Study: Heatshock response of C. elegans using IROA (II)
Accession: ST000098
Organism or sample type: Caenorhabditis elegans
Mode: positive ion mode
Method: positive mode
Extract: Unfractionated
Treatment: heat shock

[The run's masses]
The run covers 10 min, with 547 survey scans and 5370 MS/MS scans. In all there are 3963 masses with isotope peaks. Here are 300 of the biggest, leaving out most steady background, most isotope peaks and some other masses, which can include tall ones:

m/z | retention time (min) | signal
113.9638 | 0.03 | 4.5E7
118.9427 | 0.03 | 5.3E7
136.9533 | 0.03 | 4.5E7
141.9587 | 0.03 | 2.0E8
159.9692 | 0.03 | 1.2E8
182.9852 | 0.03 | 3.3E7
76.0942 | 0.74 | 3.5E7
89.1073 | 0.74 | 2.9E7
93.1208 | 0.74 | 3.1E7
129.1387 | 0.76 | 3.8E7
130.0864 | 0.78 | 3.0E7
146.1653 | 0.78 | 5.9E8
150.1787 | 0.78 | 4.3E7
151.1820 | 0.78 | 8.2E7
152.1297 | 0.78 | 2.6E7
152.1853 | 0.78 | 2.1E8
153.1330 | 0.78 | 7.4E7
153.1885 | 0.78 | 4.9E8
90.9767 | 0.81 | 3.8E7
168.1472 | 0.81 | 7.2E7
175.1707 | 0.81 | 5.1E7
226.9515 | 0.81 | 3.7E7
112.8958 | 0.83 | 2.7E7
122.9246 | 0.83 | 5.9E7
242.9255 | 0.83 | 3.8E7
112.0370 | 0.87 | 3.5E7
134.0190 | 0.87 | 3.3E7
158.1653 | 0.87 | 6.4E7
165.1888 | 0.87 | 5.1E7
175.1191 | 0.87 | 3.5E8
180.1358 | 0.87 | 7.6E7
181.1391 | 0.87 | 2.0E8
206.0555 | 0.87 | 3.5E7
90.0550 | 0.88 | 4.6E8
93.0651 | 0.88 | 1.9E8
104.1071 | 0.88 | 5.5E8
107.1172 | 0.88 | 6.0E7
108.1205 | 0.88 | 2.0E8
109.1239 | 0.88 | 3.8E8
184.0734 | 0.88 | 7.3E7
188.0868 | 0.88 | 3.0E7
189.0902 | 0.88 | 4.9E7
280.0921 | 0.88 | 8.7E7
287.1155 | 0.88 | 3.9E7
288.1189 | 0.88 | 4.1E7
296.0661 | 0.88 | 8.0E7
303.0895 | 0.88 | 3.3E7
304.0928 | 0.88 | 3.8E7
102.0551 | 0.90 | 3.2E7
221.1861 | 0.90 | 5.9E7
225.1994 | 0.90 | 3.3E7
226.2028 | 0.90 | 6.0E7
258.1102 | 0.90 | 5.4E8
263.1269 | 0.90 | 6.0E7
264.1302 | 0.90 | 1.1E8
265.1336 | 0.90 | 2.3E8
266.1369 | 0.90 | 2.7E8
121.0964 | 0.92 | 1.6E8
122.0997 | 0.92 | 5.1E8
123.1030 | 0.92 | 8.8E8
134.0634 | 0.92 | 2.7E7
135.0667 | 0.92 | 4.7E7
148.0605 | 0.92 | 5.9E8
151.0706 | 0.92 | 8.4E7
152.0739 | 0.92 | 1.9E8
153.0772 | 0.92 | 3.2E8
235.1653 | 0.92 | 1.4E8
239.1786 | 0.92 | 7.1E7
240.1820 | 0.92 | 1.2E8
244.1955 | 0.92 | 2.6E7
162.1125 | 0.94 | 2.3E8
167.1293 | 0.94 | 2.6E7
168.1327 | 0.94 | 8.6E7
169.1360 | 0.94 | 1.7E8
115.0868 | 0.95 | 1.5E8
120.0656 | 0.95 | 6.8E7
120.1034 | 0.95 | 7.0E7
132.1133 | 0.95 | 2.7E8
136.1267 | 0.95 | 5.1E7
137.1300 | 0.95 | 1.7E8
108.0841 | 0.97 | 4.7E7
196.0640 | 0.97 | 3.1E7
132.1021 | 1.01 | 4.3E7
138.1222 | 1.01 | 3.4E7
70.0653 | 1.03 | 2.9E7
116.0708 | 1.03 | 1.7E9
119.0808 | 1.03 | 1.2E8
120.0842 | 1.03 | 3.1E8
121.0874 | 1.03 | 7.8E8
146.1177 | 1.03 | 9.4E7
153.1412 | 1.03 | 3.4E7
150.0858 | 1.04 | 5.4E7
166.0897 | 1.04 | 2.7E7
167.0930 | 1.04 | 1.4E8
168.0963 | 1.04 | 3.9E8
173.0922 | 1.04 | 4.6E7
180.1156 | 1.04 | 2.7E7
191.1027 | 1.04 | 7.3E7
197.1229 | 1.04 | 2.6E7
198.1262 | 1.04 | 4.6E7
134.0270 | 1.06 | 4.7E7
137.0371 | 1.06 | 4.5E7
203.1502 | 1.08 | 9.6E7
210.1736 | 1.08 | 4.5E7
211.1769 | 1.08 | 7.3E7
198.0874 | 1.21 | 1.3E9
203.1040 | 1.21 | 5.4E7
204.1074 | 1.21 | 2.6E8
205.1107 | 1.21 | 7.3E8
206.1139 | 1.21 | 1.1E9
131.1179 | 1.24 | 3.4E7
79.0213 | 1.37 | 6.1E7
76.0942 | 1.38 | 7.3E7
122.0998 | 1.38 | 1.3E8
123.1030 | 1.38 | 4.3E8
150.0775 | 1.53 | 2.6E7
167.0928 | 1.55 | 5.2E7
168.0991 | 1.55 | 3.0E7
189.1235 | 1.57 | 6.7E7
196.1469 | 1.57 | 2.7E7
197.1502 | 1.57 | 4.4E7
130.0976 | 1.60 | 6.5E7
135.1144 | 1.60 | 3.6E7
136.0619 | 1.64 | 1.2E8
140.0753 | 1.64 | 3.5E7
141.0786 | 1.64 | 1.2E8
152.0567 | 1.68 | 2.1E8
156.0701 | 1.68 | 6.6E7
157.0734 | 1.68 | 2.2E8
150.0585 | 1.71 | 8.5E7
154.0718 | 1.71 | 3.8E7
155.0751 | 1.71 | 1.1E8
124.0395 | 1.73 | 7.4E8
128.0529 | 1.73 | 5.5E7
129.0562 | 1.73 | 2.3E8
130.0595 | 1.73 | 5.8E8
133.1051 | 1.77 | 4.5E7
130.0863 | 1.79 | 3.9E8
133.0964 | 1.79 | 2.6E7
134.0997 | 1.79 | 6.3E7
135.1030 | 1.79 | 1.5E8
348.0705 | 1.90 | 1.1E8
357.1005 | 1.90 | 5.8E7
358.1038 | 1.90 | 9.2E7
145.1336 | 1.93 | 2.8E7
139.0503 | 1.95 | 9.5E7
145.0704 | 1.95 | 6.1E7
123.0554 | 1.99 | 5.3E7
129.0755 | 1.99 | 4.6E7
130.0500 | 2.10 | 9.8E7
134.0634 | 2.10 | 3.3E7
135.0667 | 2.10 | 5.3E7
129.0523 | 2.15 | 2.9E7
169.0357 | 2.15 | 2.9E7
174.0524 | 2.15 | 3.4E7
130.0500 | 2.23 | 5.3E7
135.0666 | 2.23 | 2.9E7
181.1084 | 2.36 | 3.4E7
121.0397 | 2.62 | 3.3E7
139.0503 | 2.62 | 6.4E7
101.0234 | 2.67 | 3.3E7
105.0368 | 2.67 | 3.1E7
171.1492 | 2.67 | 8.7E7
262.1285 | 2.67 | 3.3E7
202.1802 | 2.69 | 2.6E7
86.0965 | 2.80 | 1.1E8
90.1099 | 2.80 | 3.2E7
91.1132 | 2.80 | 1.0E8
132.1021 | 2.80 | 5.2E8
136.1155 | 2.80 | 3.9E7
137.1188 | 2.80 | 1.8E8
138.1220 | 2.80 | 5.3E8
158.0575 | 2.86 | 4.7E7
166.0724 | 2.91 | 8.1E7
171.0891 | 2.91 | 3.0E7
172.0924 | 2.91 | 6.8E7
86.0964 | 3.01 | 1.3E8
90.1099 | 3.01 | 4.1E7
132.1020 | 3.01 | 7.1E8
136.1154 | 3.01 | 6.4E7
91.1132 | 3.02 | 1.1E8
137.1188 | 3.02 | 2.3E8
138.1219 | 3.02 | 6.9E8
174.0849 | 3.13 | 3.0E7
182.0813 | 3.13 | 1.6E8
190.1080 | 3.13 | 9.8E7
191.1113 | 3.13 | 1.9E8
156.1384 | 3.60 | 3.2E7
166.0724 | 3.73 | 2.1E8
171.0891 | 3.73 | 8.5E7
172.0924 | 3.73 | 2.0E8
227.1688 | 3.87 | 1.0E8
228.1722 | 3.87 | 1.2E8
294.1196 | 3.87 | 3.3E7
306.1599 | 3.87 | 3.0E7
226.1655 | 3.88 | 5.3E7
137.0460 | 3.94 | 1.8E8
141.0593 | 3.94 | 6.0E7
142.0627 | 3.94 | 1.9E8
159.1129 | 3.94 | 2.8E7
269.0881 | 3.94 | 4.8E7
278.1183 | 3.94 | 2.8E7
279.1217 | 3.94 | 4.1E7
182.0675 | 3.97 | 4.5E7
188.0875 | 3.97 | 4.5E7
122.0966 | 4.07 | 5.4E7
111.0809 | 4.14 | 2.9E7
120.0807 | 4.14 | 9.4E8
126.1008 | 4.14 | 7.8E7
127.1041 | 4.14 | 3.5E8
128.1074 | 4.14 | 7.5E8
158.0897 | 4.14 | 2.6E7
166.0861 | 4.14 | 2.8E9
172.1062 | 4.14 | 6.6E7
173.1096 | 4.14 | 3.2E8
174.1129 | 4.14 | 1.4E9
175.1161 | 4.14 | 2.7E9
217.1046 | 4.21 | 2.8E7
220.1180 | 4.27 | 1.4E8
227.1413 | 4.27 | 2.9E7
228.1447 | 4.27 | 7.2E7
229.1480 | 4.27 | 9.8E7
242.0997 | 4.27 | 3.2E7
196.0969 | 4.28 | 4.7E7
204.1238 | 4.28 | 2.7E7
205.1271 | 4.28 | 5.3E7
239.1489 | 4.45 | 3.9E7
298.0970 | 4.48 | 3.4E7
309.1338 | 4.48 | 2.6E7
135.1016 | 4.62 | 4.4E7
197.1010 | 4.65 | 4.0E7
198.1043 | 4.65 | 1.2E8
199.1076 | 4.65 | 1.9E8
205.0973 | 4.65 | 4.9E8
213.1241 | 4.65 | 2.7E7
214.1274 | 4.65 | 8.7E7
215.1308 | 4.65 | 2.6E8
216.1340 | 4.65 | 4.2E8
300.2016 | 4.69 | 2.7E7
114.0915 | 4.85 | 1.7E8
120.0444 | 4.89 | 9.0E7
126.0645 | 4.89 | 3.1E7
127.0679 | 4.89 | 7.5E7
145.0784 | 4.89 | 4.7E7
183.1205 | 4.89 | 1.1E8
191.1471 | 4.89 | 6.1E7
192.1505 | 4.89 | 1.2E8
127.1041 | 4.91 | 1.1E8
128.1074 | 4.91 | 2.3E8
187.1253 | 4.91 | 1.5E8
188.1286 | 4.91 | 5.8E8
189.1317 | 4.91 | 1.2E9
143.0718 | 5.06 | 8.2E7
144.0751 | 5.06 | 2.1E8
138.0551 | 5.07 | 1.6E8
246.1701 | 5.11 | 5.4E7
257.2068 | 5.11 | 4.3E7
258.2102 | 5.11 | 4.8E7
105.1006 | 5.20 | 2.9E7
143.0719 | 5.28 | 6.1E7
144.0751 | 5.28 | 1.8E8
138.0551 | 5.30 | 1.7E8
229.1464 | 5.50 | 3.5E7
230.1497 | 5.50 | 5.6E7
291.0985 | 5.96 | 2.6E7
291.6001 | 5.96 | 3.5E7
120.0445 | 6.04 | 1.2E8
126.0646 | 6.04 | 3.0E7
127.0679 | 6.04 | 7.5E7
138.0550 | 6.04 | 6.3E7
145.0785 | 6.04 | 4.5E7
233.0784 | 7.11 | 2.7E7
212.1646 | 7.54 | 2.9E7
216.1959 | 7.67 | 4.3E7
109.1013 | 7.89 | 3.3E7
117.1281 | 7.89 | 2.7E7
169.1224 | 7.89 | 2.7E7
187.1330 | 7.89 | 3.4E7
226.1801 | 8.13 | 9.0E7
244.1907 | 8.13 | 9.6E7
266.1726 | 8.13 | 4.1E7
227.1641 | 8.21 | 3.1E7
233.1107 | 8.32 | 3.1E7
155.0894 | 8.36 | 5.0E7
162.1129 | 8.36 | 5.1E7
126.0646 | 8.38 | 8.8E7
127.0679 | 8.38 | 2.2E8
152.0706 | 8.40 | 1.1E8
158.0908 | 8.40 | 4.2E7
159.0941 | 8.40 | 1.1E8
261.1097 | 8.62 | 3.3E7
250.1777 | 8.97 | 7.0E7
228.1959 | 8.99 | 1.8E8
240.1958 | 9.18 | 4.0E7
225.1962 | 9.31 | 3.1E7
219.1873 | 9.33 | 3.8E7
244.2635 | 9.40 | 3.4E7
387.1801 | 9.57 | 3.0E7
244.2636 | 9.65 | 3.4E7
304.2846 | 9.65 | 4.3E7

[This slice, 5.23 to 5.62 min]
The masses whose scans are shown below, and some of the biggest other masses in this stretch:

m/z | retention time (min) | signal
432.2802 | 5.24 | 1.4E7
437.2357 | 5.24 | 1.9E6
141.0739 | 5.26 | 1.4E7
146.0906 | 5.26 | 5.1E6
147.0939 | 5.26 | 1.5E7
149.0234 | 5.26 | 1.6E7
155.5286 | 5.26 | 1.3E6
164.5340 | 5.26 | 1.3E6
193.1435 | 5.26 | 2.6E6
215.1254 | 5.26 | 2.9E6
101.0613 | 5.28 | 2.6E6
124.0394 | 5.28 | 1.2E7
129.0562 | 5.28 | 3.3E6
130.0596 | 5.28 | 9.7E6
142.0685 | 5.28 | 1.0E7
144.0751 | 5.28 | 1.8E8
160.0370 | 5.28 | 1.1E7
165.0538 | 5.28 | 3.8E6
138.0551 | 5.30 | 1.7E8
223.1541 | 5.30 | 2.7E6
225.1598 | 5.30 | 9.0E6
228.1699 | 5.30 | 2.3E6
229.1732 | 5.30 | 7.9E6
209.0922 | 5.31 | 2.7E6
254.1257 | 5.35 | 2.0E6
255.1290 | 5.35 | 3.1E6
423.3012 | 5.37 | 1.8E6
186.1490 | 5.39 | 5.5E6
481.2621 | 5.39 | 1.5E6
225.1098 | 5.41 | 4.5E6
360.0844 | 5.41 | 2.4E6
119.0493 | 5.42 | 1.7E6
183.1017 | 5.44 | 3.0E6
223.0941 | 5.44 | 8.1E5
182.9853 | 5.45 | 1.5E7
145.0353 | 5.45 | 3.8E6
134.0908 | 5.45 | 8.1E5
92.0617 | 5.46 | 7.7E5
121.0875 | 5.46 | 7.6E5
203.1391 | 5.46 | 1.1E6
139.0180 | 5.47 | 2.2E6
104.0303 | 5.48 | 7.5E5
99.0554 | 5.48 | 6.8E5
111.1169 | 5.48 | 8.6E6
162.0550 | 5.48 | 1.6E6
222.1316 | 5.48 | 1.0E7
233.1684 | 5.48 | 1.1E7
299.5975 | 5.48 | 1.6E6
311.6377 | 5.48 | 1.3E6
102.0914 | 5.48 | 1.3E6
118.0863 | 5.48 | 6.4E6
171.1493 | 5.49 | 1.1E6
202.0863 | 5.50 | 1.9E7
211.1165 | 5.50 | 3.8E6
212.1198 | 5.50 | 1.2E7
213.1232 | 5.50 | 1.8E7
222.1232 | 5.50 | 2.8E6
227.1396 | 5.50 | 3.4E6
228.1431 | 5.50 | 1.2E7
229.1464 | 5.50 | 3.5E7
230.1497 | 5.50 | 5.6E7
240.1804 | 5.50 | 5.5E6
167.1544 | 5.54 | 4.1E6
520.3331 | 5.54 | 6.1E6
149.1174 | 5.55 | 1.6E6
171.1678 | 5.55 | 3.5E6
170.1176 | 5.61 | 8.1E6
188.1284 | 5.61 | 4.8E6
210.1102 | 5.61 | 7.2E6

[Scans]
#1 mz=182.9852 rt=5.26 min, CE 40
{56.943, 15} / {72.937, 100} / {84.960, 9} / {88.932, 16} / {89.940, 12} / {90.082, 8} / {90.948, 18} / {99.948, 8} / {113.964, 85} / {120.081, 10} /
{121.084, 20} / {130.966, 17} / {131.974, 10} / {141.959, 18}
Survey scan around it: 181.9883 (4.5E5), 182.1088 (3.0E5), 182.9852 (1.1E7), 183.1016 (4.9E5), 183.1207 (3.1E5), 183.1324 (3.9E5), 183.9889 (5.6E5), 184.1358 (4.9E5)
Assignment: Reads as inorganic or metal-containing ion. (p = 0.80)

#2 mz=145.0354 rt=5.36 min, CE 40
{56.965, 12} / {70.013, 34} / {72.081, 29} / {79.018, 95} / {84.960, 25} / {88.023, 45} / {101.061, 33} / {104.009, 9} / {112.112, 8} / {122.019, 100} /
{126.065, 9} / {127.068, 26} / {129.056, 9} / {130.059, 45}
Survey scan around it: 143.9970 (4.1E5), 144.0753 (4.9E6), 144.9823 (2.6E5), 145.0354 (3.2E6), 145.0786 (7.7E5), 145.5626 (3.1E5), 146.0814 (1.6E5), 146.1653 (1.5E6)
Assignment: Small ions: 79.018 C5H3O+.

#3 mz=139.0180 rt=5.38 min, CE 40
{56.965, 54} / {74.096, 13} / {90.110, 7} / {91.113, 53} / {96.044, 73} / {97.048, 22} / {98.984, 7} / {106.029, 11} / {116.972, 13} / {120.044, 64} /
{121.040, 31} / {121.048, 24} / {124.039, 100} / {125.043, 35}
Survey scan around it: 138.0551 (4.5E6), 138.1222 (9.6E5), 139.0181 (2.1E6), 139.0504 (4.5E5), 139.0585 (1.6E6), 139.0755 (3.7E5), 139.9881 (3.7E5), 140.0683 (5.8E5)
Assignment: No confident match or formula. The spectrum may be mixed.

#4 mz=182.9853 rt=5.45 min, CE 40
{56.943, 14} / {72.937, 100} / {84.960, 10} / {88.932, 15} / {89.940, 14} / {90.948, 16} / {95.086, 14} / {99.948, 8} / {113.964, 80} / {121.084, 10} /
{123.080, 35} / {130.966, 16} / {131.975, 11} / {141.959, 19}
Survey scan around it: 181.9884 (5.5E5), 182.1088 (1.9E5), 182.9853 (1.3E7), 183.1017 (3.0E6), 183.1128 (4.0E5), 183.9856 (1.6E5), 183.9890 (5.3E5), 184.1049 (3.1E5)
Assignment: Reads as inorganic or metal-containing ion. (p = 0.80)

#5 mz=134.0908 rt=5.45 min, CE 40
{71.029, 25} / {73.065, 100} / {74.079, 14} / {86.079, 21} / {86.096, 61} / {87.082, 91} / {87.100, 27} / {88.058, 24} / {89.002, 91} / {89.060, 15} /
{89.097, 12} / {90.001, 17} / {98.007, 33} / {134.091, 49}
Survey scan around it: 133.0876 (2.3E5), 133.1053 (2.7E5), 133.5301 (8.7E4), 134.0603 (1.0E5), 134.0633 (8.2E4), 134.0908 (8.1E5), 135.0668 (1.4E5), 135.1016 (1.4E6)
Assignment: Small ions: 89.060 C4H9O2+.

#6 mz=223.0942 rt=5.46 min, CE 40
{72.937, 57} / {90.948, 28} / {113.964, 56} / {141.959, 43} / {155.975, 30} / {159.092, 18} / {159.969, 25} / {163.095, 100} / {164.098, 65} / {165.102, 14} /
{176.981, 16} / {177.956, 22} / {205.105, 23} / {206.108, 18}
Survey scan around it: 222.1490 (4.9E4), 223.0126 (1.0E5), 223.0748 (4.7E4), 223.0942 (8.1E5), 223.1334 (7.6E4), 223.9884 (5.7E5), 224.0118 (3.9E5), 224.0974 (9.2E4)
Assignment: Small ions: 159.092 C10H11N2+.

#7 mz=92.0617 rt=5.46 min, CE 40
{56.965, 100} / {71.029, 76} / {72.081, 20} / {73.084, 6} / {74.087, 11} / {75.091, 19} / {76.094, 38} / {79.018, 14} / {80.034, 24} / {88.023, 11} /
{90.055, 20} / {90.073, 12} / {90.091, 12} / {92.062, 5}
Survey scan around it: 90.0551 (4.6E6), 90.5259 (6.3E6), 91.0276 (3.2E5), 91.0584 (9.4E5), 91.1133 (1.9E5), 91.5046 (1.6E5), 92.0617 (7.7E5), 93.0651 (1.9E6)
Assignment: Unknown.

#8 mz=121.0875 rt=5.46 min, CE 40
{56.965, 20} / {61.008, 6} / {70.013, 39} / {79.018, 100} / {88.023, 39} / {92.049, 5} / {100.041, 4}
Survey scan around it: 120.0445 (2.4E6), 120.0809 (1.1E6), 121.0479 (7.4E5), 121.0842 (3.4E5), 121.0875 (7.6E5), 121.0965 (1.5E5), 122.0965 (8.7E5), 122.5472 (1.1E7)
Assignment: Small ions: 92.049 C6H6N+. The spectrum may be mixed.

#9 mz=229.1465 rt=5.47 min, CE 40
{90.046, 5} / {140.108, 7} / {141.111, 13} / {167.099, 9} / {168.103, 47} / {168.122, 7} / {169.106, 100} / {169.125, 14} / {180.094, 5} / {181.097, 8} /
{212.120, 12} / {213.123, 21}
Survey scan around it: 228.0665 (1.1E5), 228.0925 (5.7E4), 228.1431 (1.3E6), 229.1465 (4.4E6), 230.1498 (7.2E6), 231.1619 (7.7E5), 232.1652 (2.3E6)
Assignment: Neutral losses: NH3 to 212.120, C2H4O2 to 169.125.

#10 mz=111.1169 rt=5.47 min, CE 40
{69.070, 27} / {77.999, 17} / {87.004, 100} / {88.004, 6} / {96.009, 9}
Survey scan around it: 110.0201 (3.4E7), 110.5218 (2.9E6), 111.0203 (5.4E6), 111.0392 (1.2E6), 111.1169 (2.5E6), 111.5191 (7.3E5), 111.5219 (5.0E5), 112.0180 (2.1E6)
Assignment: Best ion formula, uncertain: C8H15+. This spectrum alone may not be enough to confirm it. Some main peaks are unassigned, so the spectrum may be mixed. The spectrum may be mixed.

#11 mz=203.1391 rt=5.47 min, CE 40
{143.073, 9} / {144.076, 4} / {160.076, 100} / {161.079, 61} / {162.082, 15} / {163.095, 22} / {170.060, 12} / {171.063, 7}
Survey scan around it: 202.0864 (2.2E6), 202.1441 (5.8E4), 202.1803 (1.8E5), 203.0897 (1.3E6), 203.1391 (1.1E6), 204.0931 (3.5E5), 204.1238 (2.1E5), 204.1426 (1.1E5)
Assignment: Best ion formula, uncertain: C9H19N2O3+. This spectrum alone may not be enough to confirm it. Some main peaks are unassigned, so the spectrum may be mixed. The spectrum may be mixed.

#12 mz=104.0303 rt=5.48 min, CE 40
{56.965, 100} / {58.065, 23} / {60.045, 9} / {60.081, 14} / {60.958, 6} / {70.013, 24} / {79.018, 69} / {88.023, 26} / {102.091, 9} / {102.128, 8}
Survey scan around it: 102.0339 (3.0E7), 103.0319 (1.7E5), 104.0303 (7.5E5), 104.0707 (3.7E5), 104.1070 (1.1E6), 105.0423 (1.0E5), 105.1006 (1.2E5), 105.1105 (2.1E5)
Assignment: Unknown. The spectrum may be mixed.

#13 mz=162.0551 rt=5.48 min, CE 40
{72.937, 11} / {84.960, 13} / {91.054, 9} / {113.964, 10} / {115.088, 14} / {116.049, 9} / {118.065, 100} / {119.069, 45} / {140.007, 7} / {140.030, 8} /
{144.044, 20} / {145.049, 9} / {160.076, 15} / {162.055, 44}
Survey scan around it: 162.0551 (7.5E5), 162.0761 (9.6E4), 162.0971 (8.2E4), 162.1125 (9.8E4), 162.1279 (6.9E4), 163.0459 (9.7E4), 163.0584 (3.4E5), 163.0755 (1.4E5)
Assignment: Neutral losses: H2O to 144.044, CO2 to 118.065. Small ions: 118.065 C8H8N+, 116.049 C8H6N+, 91.054 C7H7+.

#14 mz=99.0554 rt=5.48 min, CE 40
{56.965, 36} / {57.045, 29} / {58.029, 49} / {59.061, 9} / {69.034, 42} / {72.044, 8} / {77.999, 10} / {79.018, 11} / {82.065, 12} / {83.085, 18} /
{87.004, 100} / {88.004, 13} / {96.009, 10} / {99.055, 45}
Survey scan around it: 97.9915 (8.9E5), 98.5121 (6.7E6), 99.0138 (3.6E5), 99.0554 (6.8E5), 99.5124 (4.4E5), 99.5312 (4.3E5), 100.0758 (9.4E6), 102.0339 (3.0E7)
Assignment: Ion formula C4H7N2O+; adduct and structure open. The spectrum may be mixed.

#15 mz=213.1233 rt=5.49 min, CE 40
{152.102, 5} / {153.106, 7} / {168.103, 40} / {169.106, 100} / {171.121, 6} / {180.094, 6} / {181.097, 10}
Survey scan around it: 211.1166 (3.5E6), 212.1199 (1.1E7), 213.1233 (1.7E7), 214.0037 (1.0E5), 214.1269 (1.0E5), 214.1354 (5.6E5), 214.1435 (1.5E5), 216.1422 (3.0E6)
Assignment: Neutral losses: CH4O to 181.097, CH3NO to 168.103.

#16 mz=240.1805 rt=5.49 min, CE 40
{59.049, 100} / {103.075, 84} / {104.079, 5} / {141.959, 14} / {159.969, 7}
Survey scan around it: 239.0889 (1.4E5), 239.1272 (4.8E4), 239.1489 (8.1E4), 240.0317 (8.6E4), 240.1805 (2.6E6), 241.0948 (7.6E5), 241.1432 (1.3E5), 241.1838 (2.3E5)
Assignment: [M+NH4]+ of C10H22O5: Tetraglyme, COCCOCCOCCOCCOC. (p = 0.95).
Chance of each structure for C10H22O5 [M+NH4]+: 95% Tetraglyme, COCCOCCOCCOCCOC; 5% something else
Annotated peaks: 59.049 C3H7O+; 103.075 C5H11O2+ (*CCOCCOC)

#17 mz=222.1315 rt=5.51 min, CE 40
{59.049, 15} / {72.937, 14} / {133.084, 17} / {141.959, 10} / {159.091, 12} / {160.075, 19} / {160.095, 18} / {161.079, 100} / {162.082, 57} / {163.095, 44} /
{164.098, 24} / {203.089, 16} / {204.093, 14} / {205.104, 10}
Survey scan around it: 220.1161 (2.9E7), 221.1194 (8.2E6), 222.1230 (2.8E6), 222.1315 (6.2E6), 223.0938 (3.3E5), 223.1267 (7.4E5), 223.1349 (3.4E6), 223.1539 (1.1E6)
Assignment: Neutral losses: NH3 to 205.104.

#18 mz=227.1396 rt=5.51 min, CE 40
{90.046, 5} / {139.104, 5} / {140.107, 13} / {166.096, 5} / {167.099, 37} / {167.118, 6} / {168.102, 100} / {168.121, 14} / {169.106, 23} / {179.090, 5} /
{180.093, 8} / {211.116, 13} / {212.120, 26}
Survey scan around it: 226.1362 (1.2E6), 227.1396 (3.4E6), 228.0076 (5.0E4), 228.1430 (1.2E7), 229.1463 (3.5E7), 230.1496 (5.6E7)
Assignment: Small ions: 168.102 C9H14NO2+, 167.118 C9H15N2O+, 140.107 C8H14NO+.

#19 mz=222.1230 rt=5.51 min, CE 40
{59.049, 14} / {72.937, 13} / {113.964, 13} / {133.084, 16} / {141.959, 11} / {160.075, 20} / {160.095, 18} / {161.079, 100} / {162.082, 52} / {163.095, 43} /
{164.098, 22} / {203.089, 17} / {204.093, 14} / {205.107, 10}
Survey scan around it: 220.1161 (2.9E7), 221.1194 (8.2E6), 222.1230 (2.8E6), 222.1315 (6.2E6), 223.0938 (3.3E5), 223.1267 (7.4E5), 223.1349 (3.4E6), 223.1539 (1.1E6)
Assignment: Small ions: 160.075 C10H10NO+, 59.049 C3H7O+. The spectrum may be mixed.

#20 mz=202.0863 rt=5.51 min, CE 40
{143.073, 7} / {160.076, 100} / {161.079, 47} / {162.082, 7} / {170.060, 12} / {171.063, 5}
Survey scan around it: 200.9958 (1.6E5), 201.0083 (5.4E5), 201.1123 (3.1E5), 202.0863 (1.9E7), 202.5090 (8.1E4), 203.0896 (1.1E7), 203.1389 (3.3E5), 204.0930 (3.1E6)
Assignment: Neutral losses: CH4O to 170.060, C2H2O to 160.076.

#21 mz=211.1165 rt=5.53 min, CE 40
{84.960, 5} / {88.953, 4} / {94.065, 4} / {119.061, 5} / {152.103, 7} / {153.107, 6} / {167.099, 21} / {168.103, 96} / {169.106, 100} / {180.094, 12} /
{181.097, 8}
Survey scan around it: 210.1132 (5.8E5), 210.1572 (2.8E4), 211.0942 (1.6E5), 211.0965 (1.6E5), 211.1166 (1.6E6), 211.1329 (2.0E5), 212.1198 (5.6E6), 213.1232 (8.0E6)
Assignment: Neutral losses: C2H2O to 169.106.

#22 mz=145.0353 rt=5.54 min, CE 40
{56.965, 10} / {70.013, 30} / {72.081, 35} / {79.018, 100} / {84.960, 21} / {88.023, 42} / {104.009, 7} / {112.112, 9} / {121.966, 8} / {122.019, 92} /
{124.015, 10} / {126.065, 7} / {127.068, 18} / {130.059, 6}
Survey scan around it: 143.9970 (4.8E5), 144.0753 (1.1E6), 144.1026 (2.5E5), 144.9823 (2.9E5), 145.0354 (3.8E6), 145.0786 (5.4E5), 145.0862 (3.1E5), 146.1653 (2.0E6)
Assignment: Small ions: 79.018 C5H3O+.

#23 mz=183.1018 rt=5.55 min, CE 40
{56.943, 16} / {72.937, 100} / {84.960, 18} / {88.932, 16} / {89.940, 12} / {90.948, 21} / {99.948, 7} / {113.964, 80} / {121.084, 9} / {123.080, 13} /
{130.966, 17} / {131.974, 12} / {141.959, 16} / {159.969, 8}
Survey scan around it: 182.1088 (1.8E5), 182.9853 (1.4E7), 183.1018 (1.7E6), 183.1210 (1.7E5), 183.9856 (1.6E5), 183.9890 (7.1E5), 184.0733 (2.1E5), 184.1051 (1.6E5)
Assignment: Best ion formula, uncertain: C10H15O3+. This spectrum alone may not be enough to confirm it. Some main peaks are unassigned, so the spectrum may be mixed. The spectrum may be mixed.

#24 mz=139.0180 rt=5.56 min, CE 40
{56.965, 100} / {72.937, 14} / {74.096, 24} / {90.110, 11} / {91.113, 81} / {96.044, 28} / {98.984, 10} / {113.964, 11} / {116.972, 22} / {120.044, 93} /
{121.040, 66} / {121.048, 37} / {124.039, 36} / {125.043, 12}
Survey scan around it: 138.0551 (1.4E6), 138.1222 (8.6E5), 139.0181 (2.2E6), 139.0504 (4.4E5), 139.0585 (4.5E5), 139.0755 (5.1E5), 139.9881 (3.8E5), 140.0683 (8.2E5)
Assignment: No annotation.

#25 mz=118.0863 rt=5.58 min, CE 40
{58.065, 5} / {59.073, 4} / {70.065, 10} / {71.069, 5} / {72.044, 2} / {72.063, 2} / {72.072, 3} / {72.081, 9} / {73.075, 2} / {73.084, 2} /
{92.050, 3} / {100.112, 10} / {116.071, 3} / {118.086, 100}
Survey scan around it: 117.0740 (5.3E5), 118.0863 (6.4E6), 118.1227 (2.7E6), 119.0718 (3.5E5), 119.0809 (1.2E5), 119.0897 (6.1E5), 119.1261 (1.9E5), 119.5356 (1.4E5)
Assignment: Ion formula C5H12NO2+; adduct and structure open. (p = 1.00).
Annotated peaks: 58.065 C3H8N+ (C2H4O2 lost); 70.065 C4H8N+ (CH4O2 lost); 72.044 C3H6NO+ (C2H6O lost); 72.081 C4H10N+ (CH2O2 lost); 118.086 C5H12NO2+ precursor

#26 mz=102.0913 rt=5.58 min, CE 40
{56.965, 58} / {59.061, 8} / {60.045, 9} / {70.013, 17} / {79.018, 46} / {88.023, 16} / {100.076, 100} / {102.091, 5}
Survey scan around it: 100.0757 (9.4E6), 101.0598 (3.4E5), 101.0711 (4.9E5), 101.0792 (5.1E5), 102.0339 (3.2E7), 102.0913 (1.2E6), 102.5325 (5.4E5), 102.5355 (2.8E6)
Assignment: Ion formula C5H12NO+; adduct and structure open. Some main peaks are unassigned, so the spectrum may be mixed. The spectrum may be mixed.

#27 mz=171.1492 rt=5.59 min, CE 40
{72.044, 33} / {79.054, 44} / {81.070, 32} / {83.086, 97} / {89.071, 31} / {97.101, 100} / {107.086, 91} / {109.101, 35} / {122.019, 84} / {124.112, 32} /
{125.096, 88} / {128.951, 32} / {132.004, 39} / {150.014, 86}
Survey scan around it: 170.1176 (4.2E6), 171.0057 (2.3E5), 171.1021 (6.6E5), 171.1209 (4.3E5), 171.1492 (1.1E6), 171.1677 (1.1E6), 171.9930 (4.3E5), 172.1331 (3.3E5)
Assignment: Best ion formula, uncertain: C9H19N2O+. This spectrum alone may not be enough to confirm it. (p = 0.67) The spectrum may be mixed.
Chance of each structure for C9H18N2O [M+H]+: 12% 3-Cyclohexyl-1,1-dimethylurea, CN(C)C(=O)NC1CCCCC1; 88% something else
Annotated peaks: 72.044 C3H6NO+ (C6H13N lost); 79.054 C6H7+; 81.070 C6H9+ (C3H10N2O lost); 83.086 C6H11+ (C3H8N2O lost); 89.071 C3H9N2O+ (C6H10 lost); 97.101 C7H13+ (C2H6N2O lost); 107.086 C8H11+; 109.101 C8H13+ (CH6N2O lost); 124.112 C8H14N+ (CH5NO lost); 125.096 C8H13O+ (CH6N2 lost)

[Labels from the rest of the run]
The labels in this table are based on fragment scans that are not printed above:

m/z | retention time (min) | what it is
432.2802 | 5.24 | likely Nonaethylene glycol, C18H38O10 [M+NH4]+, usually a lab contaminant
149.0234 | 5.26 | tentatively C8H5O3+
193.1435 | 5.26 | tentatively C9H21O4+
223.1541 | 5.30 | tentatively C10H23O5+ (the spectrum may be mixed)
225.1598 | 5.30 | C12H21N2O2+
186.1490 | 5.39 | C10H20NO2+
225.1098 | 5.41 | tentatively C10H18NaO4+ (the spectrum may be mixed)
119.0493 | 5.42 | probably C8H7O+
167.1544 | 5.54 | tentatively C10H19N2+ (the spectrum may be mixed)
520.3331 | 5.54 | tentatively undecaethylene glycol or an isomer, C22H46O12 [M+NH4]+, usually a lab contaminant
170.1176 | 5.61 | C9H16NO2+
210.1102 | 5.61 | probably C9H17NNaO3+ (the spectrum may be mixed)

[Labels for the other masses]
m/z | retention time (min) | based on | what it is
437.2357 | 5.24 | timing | probably [M+Na]+ of the molecule that gives 432.2802 (likely Nonaethylene glycol), usually a lab contaminant
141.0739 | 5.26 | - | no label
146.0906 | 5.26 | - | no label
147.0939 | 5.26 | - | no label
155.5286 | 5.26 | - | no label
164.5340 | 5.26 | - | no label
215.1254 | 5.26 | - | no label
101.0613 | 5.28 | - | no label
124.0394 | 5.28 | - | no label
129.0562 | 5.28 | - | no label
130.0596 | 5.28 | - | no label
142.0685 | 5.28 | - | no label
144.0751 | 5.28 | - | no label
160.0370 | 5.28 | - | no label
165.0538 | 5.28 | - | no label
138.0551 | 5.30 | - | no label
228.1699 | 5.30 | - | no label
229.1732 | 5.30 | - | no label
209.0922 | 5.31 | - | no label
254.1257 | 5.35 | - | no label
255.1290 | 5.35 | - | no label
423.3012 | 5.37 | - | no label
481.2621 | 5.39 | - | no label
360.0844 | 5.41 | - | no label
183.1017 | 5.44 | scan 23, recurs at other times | tentatively C10H15O3+ (the spectrum may be mixed) (perhaps background, or a peak's tail)
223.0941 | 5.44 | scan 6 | no label
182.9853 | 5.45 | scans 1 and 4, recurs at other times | probably an inorganic or metal-containing ion (perhaps background, or a peak's tail)
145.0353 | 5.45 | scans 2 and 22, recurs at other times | no label (perhaps background, or a peak's tail)
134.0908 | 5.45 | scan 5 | no label
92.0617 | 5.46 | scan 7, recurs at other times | no label (perhaps background, or a peak's tail)
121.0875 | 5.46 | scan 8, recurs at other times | no label (perhaps background, or a peak's tail)
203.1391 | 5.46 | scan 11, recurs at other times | tentatively C9H19N2O3+ (the spectrum may be mixed) (perhaps background, or a peak's tail)
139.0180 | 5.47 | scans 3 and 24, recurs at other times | no label (perhaps background, or a peak's tail)
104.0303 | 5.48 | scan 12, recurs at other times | no label (perhaps background, or a peak's tail)
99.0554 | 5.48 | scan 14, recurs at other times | probably C4H7N2O+ (the spectrum may be mixed) (perhaps background, or a peak's tail)
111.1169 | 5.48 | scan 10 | tentatively C8H15+ (the spectrum may be mixed)
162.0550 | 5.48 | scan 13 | no label
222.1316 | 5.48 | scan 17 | no label
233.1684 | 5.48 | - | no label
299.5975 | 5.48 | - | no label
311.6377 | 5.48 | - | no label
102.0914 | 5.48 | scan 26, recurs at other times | probably C5H12NO+ (the spectrum may be mixed) (perhaps background, or a peak's tail)
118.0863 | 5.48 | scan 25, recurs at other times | C5H12NO2+ (perhaps background, or a peak's tail)
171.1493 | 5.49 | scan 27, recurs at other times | tentatively C9H19N2O+ (the spectrum may be mixed) (perhaps background, or a peak's tail)
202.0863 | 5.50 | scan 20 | no label
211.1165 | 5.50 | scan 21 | no label
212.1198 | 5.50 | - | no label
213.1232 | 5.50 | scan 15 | no label
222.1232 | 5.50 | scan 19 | no label
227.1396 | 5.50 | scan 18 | no label
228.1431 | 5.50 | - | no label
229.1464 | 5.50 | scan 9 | no label
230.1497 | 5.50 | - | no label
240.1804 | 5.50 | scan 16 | Tetraglyme, C10H22O5 [M+NH4]+, usually a lab contaminant
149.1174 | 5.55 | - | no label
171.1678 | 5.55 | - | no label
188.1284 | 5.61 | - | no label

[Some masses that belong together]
- At 5.24 min, 2 masses probably come from one molecule, likely Nonaethylene glycol (C18H38O10), usually a lab contaminant: 432.2802 [M+NH4]+ and 437.2357 [M+Na]+.